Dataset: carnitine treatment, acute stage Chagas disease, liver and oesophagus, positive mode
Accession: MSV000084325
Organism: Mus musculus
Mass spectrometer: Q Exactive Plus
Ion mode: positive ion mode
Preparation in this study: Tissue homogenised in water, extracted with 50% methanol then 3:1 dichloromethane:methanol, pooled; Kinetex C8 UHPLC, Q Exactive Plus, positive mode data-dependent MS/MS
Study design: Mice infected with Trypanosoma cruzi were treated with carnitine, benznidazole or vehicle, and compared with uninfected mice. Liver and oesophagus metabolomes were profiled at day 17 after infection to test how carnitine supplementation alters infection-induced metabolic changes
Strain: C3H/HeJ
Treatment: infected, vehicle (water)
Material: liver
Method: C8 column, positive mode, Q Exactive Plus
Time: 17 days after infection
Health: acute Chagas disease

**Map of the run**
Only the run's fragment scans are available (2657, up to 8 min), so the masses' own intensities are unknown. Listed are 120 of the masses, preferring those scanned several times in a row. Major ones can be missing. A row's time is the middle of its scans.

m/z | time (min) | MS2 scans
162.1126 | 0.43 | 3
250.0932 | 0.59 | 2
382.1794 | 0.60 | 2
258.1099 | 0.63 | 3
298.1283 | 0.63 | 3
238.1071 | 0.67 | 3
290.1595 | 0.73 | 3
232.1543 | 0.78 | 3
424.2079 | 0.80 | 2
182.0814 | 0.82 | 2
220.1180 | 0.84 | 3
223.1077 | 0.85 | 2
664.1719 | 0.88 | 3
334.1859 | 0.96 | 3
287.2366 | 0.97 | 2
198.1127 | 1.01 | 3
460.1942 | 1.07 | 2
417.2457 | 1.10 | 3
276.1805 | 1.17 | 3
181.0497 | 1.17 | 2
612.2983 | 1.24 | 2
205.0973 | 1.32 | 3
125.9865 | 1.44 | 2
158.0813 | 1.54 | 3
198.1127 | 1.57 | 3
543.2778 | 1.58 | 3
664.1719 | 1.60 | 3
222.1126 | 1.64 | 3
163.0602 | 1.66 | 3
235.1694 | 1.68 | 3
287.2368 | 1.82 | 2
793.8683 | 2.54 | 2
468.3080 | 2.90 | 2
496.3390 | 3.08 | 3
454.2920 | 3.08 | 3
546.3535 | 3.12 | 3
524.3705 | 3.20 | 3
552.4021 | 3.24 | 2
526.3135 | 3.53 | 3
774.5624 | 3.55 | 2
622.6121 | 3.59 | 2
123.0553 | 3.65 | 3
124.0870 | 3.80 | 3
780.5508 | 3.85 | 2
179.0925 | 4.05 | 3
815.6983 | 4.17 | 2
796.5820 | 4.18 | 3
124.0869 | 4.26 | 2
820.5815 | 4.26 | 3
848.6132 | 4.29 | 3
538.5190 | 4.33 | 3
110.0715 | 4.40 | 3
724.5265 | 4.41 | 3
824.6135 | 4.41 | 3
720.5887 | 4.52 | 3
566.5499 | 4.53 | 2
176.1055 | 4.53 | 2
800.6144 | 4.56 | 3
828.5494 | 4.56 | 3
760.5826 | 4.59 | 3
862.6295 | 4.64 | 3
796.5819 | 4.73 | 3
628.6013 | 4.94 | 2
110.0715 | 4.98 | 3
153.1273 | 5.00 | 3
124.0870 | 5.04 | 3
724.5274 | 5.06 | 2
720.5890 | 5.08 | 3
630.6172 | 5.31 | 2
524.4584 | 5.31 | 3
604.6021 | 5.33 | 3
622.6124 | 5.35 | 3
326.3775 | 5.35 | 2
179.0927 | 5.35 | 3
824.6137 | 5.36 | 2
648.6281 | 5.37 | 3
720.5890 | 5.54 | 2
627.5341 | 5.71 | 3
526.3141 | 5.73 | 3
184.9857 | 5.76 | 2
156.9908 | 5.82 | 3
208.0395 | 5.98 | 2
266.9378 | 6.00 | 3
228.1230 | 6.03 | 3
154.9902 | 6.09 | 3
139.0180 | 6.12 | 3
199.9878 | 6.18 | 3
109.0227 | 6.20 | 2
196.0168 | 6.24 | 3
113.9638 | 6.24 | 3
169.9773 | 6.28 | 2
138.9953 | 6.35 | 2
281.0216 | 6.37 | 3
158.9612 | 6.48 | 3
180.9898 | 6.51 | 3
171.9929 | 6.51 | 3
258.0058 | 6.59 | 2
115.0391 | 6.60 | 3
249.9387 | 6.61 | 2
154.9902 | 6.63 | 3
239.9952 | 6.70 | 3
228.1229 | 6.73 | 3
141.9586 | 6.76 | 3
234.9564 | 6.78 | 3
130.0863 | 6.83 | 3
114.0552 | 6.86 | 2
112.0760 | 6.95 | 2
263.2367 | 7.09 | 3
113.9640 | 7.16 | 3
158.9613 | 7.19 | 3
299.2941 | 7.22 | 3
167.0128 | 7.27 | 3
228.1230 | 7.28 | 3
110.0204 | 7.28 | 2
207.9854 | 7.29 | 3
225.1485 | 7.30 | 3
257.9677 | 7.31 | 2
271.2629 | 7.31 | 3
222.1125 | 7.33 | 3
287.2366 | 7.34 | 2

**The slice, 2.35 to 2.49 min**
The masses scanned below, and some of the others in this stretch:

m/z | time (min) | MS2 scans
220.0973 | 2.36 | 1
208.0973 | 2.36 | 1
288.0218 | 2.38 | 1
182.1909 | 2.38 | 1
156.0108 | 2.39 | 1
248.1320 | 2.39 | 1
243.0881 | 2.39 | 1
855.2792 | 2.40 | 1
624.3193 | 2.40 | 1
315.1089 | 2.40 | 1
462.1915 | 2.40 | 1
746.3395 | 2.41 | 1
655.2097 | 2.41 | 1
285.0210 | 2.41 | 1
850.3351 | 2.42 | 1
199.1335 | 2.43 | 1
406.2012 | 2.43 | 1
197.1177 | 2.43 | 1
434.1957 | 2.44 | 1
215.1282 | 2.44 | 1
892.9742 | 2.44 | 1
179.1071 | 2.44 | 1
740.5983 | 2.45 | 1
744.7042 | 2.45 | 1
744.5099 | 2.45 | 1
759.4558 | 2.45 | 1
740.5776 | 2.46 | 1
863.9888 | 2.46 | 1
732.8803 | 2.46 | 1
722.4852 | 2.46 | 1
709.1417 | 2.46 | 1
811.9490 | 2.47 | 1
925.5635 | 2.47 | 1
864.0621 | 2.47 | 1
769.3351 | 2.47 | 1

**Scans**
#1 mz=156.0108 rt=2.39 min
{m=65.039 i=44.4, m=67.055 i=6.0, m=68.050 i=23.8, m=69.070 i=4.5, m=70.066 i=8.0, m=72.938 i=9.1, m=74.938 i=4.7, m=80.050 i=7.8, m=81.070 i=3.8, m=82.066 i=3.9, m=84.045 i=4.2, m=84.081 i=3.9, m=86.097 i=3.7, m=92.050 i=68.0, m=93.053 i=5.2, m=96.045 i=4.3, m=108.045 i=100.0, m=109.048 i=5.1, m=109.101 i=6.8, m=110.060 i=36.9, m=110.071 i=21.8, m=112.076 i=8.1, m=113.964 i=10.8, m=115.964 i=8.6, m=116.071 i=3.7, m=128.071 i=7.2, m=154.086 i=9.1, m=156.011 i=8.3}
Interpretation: [M+H-H2O]+ of C6H7NO3S, probably Sulfanilic acid, Nc1ccc(S(=O)(=O)O)cc1.
Structure candidates for C6H7NO3S [M+H-H2O]+, most likely first: Sulfanilic acid, Nc1ccc(S(=O)(=O)O)cc1, p=0.78 | 6-iminocyclohexa-1,4-diene-1-sulfonic acid, N=C1C=CCC=C1S(=O)(=O)O, p=0.07 | 1H-azepine-3-sulfonic acid, O=S(=O)(O)C1=CNC=CC=C1, p=0.04 | not listed, p=0.11
Fragment ions: 65.039: C5H5+ (loss of CHNO2S) | 68.050: C4H6N+ (loss of C2O2S) | 80.050: C5H6N+ (loss of CO2S) | 84.045: C4H6NO+ (loss of C2OS) | 92.050: C6H6N+ (piece *c1ccc(N)cc1) | 96.045: C5H6NO+ (loss of COS) | 108.045: C6H6NO+ (loss of OS) | 113.964: C3NO2S+ (loss of C3H6) | 156.011: C6H6NO2S+ precursor

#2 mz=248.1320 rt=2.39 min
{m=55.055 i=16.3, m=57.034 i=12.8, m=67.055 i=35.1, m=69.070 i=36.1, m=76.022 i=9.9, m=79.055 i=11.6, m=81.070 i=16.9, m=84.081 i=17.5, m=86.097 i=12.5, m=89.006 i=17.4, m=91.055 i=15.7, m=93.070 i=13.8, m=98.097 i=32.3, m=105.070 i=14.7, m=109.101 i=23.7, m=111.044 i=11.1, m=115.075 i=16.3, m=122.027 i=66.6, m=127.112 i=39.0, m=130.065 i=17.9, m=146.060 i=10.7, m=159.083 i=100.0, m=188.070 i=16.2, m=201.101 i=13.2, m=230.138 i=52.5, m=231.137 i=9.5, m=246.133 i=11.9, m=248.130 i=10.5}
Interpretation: Likely formula C11H21NO3S ([M+H]+, ion C11H22NO3S+). This scan alone may not settle the call.
Structure candidates for C11H21NO3S [M+H]+, most likely first: CCCCCC(=O)CCSCC(N)C(=O)O (in silico), p=0.13 | not listed, p=0.87
Fragment ions: 55.055: C4H7+ (loss of C7H15NO3S) | 57.034: C3H5O+ (loss of C8H17NO2S) | 67.055: C5H7+ (loss of C6H15NO3S) | 69.070: C5H9+ (loss of C6H13NO3S) | 76.022: C2H6NS+ (loss of C9H16O3) | 79.055: C6H7+ | 81.070: C6H9+ (loss of C5H13NO3S) | 84.081: C5H10N+ (loss of C6H12O3S) | 86.097: C5H12N+ (loss of C6H10O3S) | 89.006: C3H5OS+ (loss of C8H17NO2) | 91.055: C7H7+ | 93.070: C7H9+ | 98.097: C6H12N+ (loss of C5H10O3S) | 105.070: C8H9+ | 109.101: C8H13+ (loss of C3H9NO3S) | 111.044: C6H7O2+ | 115.075: C6H11O2+ (loss of C5H11NOS) | 122.027: C3H8NO2S+ (loss of C8H14O) | 127.112: C8H15O+ (loss of C3H7NO2S) | 130.065: C9H8N+ | 248.130: C11H22NO3S+ precursor

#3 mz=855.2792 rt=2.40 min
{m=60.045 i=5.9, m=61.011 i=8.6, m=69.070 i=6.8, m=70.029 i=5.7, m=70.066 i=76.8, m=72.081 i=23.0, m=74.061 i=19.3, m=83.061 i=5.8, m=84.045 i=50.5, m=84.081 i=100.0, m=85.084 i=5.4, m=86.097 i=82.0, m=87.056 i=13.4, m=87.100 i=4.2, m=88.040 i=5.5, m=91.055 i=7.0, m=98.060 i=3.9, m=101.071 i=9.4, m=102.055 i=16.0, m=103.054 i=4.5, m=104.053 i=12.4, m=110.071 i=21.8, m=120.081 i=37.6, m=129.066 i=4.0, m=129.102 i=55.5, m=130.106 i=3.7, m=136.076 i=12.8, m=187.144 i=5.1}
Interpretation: By mass alone: 120.081 C8H10N+, 110.071 C5H8N3+, 102.055 C4H8NO2+, 101.071 C4H9N2O+, 91.055 C7H7+, 88.040 C3H6NO2+, 87.056 C3H7N2O+, 86.097 C5H12N+, 84.081 C5H10N+, 84.045 C4H6NO+, 83.061 C4H7N2+, 74.061 C3H8NO+, 72.081 C4H10N+, 70.066 C4H8N+, 70.029 C3H4NO+, 69.070 C5H9+, 60.045 C2H6NO+. No formula scored well. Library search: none.

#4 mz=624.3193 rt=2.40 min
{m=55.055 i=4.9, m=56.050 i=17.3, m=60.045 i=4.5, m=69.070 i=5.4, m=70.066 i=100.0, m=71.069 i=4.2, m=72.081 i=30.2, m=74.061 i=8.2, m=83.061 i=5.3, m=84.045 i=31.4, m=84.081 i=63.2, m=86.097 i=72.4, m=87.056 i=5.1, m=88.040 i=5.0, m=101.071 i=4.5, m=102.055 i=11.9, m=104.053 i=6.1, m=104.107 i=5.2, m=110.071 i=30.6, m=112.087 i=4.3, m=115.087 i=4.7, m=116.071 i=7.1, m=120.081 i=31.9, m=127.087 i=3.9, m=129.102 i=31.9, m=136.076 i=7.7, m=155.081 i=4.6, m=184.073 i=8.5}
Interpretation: By mass alone: 120.081 C8H10N+, 116.071 C5H10NO2+, 110.071 C5H8N3+, 104.107 C5H14NO+, 102.055 C4H8NO2+, 87.056 C3H7N2O+, 86.097 C5H12N+, 84.081 C5H10N+, 84.045 C4H6NO+, 83.061 C4H7N2+, 74.061 C3H8NO+, 72.081 C4H10N+, 70.066 C4H8N+, 69.070 C5H9+, 56.050 C3H6N+. No formula scored well. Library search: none.

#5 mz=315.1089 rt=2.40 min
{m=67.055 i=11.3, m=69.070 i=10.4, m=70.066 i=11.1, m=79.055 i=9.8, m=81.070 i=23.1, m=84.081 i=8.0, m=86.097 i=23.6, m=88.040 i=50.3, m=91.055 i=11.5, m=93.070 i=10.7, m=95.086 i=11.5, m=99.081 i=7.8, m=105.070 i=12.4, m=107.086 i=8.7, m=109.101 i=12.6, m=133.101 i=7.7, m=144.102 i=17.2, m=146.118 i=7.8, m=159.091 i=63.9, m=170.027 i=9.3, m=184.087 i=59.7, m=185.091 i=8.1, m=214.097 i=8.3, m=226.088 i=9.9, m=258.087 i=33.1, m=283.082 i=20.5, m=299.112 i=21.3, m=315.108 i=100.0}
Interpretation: By mass alone: 159.091 C10H11N2+, 133.101 C10H13+, 109.101 C8H13+, 107.086 C8H11+, 105.070 C8H9+, 99.081 C6H11O+, 95.086 C7H11+, 93.070 C7H9+, 91.055 C7H7+, 88.040 C3H6NO2+, 86.097 C5H12N+, 84.081 C5H10N+, 81.070 C6H9+, 79.055 C6H7+, 70.066 C4H8N+, 69.070 C5H9+, 67.055 C5H7+. Formula candidates: C15H15N4O4+ 0.27. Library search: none.

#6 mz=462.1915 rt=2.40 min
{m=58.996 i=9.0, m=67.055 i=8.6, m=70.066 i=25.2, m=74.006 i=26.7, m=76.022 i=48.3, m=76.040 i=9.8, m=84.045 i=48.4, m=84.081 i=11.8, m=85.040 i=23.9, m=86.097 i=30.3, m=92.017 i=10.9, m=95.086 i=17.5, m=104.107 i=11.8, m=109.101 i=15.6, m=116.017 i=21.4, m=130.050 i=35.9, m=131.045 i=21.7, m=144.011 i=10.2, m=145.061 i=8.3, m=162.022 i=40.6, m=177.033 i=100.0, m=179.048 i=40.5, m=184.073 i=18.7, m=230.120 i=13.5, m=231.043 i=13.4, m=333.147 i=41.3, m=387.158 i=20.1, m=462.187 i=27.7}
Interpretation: Likely formula C19H31N3O8S ([M+H]+, ion C19H32N3O8S+).
Structure candidates for C19H31N3O8S [M+H]+, most likely first: CCCCCC1OC(=O)CC1SCC(NC(=O)CCC(N)C(=O)O)C(=O)NCC(=O)O (in silico), p=0.08 | CCCCC=CC(CC(=O)O)SCC(NC(=O)CCC(N)C(=O)O)C(=O)NCC(=O)O (in silico), p=0.03 | not listed, p=0.89
Fragment ions: 58.996: C2H3S+ | 67.055: C5H7+ | 70.066: C4H8N+ | 74.006: C2H4NS+ | 76.022: C2H6NS+ | 76.040: C2H6NO2+ | 84.045: C4H6NO+ | 84.081: C5H10N+ | 85.040: C3H5N2O+ | 86.097: C5H12N+ | 92.017: C2H6NOS+ | 95.086: C7H11+ | 104.107: C5H14NO+ | 109.101: C8H13+ | 116.017: C4H6NOS+ | 130.050: C5H8NO3+ | 131.045: C4H7N2O3+ | 144.011: C5H6NO2S+ | 145.061: C5H9N2O3+ | 162.022: C5H8NO3S+ | 177.033: C5H9N2O3S+ | 179.048: C5H11N2O3S+ | 230.120: C11H20NO2S+ | 333.147: C14H25N2O5S+ (loss of C5H7NO3) | 387.158: C17H27N2O6S+ (loss of C2H5NO2) | 462.187: C19H32N3O8S+ precursor

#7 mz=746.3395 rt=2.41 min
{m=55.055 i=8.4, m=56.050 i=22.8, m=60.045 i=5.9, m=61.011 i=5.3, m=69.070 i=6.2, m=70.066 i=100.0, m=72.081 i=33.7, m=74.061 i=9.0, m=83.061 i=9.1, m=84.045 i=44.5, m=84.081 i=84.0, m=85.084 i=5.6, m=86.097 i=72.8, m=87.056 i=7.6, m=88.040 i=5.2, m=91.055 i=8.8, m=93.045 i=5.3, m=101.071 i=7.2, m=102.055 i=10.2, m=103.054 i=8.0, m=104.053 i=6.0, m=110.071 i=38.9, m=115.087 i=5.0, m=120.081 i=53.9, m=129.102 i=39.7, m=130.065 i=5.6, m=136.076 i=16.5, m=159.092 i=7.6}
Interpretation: By mass alone: 159.092 C10H11N2+, 130.065 C9H8N+, 120.081 C8H10N+, 110.071 C5H8N3+, 103.054 C8H7+, 102.055 C4H8NO2+, 101.071 C4H9N2O+, 93.045 C5H5N2+, 91.055 C7H7+, 88.040 C3H6NO2+, 87.056 C3H7N2O+, 86.097 C5H12N+, 84.081 C5H10N+, 84.045 C4H6NO+, 83.061 C4H7N2+, 74.061 C3H8NO+, 72.081 C4H10N+, 70.066 C4H8N+, 69.070 C5H9+, 60.045 C2H6NO+, 56.050 C3H6N+, 55.055 C4H7+. No formula scored well. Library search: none.

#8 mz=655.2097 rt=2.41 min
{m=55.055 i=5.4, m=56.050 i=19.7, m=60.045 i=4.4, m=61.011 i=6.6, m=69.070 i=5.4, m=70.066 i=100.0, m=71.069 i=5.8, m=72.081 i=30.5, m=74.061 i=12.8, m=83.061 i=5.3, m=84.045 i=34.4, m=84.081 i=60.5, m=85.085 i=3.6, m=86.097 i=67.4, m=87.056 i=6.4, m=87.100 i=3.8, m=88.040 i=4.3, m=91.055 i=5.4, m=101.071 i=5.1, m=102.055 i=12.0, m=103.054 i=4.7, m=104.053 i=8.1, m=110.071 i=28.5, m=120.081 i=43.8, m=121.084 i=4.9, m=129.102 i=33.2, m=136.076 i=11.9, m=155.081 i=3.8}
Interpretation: By mass alone: 120.081 C8H10N+, 110.071 C5H8N3+, 102.055 C4H8NO2+, 101.071 C4H9N2O+, 91.055 C7H7+, 87.056 C3H7N2O+, 86.097 C5H12N+, 84.081 C5H10N+, 84.045 C4H6NO+, 83.061 C4H7N2+, 74.061 C3H8NO+, 72.081 C4H10N+, 70.066 C4H8N+, 69.070 C5H9+, 56.050 C3H6N+, 55.055 C4H7+. No formula scored well. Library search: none.

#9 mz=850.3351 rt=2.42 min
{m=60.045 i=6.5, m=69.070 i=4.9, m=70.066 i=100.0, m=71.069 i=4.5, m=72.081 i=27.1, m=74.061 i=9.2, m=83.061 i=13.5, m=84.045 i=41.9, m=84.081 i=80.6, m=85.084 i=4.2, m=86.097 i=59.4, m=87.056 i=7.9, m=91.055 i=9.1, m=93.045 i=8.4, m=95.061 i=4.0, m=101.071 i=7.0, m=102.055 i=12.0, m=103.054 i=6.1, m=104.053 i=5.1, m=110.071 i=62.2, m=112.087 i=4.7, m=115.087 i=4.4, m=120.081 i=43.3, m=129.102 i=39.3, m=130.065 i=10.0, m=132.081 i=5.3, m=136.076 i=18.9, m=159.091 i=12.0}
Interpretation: By mass alone: 159.091 C10H11N2+, 132.081 C9H10N+, 130.065 C9H8N+, 120.081 C8H10N+, 110.071 C5H8N3+, 103.054 C8H7+, 102.055 C4H8NO2+, 101.071 C4H9N2O+, 93.045 C5H5N2+, 91.055 C7H7+, 87.056 C3H7N2O+, 86.097 C5H12N+, 84.081 C5H10N+, 84.045 C4H6NO+, 83.061 C4H7N2+, 74.061 C3H8NO+, 72.081 C4H10N+, 70.066 C4H8N+, 60.045 C2H6NO+. No formula scored well. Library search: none.

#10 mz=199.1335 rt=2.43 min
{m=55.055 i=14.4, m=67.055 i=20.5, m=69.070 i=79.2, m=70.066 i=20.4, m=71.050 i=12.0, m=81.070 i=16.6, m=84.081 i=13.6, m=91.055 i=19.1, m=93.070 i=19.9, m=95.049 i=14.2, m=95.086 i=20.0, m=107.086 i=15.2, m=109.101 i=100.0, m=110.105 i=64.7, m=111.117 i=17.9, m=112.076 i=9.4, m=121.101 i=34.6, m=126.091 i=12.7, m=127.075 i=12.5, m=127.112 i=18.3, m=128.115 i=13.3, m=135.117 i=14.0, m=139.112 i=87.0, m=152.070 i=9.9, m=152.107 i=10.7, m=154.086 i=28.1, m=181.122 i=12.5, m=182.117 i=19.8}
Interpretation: Mass differences fit CH2O2 + H2O to 135.117. By mass alone: 135.117 C10H15+, 121.101 C9H13+, 111.117 C8H15+, 109.101 C8H13+, 107.086 C8H11+, 95.086 C7H11+, 95.049 C6H7O+, 93.070 C7H9+, 81.070 C6H9+, 71.050 C4H7O+, 69.070 C5H9+, 67.055 C5H7+, 55.055 C4H7+. No formula scored well. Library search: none.

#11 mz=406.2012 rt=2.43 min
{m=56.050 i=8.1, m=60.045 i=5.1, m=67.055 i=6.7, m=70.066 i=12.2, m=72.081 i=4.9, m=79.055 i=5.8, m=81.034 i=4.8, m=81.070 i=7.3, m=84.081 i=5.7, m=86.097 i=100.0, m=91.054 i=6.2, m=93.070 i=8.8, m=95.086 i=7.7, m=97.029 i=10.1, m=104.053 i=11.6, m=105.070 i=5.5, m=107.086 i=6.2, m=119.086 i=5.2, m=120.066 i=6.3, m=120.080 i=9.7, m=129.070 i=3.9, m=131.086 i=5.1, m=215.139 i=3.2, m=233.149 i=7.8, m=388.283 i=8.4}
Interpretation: Best ion formula, uncertain: C17H32N3O6S+. This scan alone may not settle the call.
Structure candidates for C17H31N3O6S [M+H]+, most likely first: COC(=O)C(CO)NC(=O)C(CC(C)C)NC(=O)C(CCSC)NC(C)=O (in silico), p=0.11 | not listed, p=0.89
Fragment ions: 56.050: C3H6N+ | 60.045: C2H6NO+ | 67.055: C5H7+ | 70.066: C4H8N+ | 72.081: C4H10N+ | 79.055: C6H7+ | 81.034: C5H5O+ | 81.070: C6H9+ | 84.081: C5H10N+ | 86.097: C5H12N+ | 91.054: C7H7+ | 93.070: C7H9+ | 95.086: C7H11+ | 97.029: C5H5O2+ | 104.053: C4H10NS+ | 105.070: C8H9+ | 107.086: C8H11+ | 119.086: C9H11+ | 120.066: C4H10NO3+ | 120.080: C8H10N+ | 131.086: C10H11+ | 233.149: C10H21N2O4+ (loss of C7H11NO2S)

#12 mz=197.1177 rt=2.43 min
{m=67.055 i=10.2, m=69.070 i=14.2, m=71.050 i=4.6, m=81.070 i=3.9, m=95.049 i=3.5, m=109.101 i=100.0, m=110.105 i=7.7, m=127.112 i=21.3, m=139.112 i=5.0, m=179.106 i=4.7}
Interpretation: Best ion formula, uncertain: C11H17O3+. This scan alone may not settle the call.
Fragment ions: 67.055: C5H7+ (loss of C6H10O3) | 69.070: C5H9+ (loss of C6H8O3) | 71.050: C4H7O+ (loss of C7H10O2) | 109.101: C8H13+ (loss of C3H4O3) | 127.112: C8H15O+ (loss of C3H2O2) | 139.112: C9H15O+ (loss of C2H2O2) | 179.106: C11H15O2+ (loss of H2O)

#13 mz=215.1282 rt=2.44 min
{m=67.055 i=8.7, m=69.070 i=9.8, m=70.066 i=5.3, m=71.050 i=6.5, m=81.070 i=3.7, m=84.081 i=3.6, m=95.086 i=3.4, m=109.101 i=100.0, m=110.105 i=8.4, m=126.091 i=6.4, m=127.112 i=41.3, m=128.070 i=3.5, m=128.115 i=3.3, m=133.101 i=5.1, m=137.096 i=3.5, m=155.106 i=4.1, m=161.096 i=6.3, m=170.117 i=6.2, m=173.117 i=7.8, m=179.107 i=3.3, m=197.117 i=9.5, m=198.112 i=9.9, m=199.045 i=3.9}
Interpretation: Likely formula C11H18O4 ([M+H]+, ion C11H19O4+).
Fragment ions: 67.055: C5H7+ (loss of C6H12O4) | 69.070: C5H9+ (loss of C6H10O4) | 71.050: C4H7O+ (loss of C7H12O3) | 109.101: C8H13+ (loss of C3H6O4) | 127.112: C8H15O+ (loss of C3H4O3) | 133.101: C10H13+ | 155.106: C9H15O2+ (loss of C2H4O2) | 161.096: C11H13O+ (loss of 3 H2O) | 173.117: C9H17O3+ (loss of C2H2O) | 197.117: C11H17O3+ (loss of H2O)

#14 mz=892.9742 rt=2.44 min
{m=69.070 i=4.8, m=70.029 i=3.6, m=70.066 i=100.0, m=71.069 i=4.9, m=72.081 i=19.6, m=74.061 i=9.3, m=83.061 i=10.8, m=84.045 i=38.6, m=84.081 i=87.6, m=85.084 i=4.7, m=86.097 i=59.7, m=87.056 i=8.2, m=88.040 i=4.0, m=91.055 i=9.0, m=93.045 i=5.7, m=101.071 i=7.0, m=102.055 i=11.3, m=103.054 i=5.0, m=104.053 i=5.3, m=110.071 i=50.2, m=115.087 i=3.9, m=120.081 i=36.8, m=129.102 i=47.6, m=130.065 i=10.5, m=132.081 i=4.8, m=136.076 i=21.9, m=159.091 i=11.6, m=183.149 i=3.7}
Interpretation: By mass alone: 159.091 C10H11N2+, 130.065 C9H8N+, 120.081 C8H10N+, 110.071 C5H8N3+, 102.055 C4H8NO2+, 101.071 C4H9N2O+, 93.045 C5H5N2+, 91.055 C7H7+, 87.056 C3H7N2O+, 86.097 C5H12N+, 84.081 C5H10N+, 84.045 C4H6NO+, 83.061 C4H7N2+, 74.061 C3H8NO+, 72.081 C4H10N+, 70.066 C4H8N+. No formula scored well. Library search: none.

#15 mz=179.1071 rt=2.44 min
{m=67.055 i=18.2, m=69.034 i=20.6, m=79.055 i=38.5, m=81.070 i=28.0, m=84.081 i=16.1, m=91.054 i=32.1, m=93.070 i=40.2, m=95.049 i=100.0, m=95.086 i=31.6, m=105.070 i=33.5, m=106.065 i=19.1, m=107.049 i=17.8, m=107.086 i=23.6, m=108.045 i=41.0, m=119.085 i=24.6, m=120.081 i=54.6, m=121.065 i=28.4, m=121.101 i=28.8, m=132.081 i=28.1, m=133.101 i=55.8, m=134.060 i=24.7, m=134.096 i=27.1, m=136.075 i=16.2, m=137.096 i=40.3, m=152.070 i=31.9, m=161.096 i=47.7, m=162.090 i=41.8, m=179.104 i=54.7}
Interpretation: Mass differences fit C2H2O to 137.096, CH2O2 to 133.101, C2H4O2 to 119.085. By mass alone: 134.096 C9H12N+, 133.101 C10H13+, 132.081 C9H10N+, 121.101 C9H13+, 120.081 C8H10N+, 119.085 C9H11+, 108.045 C6H6NO+, 107.086 C8H11+, 107.049 C7H7O+, 106.065 C7H8N+, 105.070 C8H9+, 95.086 C7H11+, 95.049 C6H7O+, 93.070 C7H9+, 91.054 C7H7+, 84.081 C5H10N+, 81.070 C6H9+, 79.055 C6H7+, 69.034 C4H5O+, 67.055 C5H7+. No formula scored well. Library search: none.

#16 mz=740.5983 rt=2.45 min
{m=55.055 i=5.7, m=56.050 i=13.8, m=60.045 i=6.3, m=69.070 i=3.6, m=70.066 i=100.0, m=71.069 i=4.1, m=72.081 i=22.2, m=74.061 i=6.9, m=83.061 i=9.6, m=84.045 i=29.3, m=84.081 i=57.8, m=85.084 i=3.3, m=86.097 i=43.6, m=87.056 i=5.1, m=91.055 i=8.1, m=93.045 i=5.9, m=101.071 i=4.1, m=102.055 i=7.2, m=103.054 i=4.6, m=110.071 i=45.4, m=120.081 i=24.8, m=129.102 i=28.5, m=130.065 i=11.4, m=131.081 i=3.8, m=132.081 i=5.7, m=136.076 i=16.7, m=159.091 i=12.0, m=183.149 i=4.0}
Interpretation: By mass alone: 159.091 C10H11N2+, 132.081 C9H10N+, 130.065 C9H8N+, 120.081 C8H10N+, 110.071 C5H8N3+, 102.055 C4H8NO2+, 93.045 C5H5N2+, 91.055 C7H7+, 87.056 C3H7N2O+, 86.097 C5H12N+, 84.081 C5H10N+, 84.045 C4H6NO+, 83.061 C4H7N2+, 74.061 C3H8NO+, 72.081 C4H10N+, 70.066 C4H8N+, 60.045 C2H6NO+, 56.050 C3H6N+, 55.055 C4H7+. No formula scored well. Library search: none.

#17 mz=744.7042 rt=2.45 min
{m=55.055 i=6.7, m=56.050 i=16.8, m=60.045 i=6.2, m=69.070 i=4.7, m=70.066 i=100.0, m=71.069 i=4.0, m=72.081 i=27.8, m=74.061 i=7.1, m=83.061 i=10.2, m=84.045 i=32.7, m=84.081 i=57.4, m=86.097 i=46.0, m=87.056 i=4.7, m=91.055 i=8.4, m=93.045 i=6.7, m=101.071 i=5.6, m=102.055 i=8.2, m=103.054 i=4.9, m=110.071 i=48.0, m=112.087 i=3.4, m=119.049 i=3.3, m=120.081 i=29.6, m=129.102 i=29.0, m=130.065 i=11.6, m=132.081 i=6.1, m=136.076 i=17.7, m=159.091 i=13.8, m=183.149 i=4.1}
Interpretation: By mass alone: 159.091 C10H11N2+, 132.081 C9H10N+, 130.065 C9H8N+, 120.081 C8H10N+, 110.071 C5H8N3+, 102.055 C4H8NO2+, 101.071 C4H9N2O+, 93.045 C5H5N2+, 91.055 C7H7+, 86.097 C5H12N+, 84.081 C5H10N+, 84.045 C4H6NO+, 83.061 C4H7N2+, 74.061 C3H8NO+, 72.081 C4H10N+, 70.066 C4H8N+, 60.045 C2H6NO+, 56.050 C3H6N+, 55.055 C4H7+. No formula scored well. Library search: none.

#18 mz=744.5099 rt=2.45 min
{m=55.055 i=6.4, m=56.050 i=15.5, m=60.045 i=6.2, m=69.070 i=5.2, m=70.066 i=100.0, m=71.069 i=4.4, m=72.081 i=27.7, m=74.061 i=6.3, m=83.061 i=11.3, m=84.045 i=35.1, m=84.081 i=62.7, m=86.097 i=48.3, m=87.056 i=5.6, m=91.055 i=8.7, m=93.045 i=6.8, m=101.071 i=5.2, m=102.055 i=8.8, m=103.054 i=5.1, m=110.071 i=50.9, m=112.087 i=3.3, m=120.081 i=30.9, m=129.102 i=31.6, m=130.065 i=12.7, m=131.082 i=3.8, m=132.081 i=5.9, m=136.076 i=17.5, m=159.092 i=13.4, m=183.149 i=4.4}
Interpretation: By mass alone: 159.092 C10H11N2+, 132.081 C9H10N+, 130.065 C9H8N+, 120.081 C8H10N+, 110.071 C5H8N3+, 103.054 C8H7+, 102.055 C4H8NO2+, 101.071 C4H9N2O+, 93.045 C5H5N2+, 91.055 C7H7+, 87.056 C3H7N2O+, 86.097 C5H12N+, 84.081 C5H10N+, 84.045 C4H6NO+, 83.061 C4H7N2+, 74.061 C3H8NO+, 72.081 C4H10N+, 70.066 C4H8N+, 69.070 C5H9+, 60.045 C2H6NO+, 56.050 C3H6N+, 55.055 C4H7+. No formula scored well. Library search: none.

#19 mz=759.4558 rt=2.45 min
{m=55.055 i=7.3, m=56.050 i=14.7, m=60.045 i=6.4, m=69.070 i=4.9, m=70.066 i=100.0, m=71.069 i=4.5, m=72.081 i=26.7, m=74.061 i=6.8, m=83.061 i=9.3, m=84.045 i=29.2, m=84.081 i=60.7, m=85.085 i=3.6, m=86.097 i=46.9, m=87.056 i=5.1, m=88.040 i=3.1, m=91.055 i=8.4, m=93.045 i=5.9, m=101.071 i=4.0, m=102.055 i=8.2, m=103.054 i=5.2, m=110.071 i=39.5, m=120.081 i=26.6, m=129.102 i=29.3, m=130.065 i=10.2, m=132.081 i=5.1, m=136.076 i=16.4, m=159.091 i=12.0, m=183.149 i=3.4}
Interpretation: By mass alone: 159.091 C10H11N2+, 132.081 C9H10N+, 130.065 C9H8N+, 120.081 C8H10N+, 110.071 C5H8N3+, 103.054 C8H7+, 102.055 C4H8NO2+, 93.045 C5H5N2+, 91.055 C7H7+, 87.056 C3H7N2O+, 86.097 C5H12N+, 84.081 C5H10N+, 84.045 C4H6NO+, 83.061 C4H7N2+, 74.061 C3H8NO+, 72.081 C4H10N+, 70.066 C4H8N+, 60.045 C2H6NO+, 56.050 C3H6N+, 55.055 C4H7+. No formula scored well. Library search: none.

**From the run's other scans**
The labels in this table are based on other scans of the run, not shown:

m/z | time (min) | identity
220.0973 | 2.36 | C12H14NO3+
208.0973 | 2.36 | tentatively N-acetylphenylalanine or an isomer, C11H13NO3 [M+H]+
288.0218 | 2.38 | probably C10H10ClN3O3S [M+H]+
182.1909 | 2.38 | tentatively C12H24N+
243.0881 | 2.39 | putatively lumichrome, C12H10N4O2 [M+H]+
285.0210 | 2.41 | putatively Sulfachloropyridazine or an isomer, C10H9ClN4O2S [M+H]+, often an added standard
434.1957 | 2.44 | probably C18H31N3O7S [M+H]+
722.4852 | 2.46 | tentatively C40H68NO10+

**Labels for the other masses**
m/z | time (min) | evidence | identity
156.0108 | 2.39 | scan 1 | likely Sulfanilic acid, C6H7NO3S [M+H-H2O]+, usually a lab contaminant
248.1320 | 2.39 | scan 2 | probably C11H21NO3S [M+H]+
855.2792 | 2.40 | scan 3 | unassigned
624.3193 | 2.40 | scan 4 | unassigned
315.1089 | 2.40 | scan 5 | unassigned
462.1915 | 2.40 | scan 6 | probably C19H31N3O8S [M+H]+
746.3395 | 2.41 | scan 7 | unassigned
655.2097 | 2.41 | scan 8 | unassigned
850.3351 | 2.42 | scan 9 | unassigned
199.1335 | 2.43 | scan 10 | unassigned
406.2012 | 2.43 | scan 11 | tentatively C17H32N3O6S+
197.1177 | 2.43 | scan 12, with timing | probably [M+H-H2O]+ of the molecule that gives 215.1282 (C11H18O4)
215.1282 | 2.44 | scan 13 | probably C11H18O4 [M+H]+
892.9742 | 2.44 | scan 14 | unassigned
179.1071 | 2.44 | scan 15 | unassigned
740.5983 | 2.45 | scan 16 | unassigned
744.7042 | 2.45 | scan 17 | unassigned
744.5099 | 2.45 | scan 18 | unassigned
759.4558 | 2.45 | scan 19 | unassigned
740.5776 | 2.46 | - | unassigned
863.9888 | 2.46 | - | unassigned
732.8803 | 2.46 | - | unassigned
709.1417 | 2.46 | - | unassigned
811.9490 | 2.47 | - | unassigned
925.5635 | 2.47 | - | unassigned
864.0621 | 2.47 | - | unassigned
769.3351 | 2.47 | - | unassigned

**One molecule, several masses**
- At 2.44 min, 2 masses probably come from one molecule, C11H18O4: 215.1282 [M+H]+ and 197.1177 [M+H-H2O]+.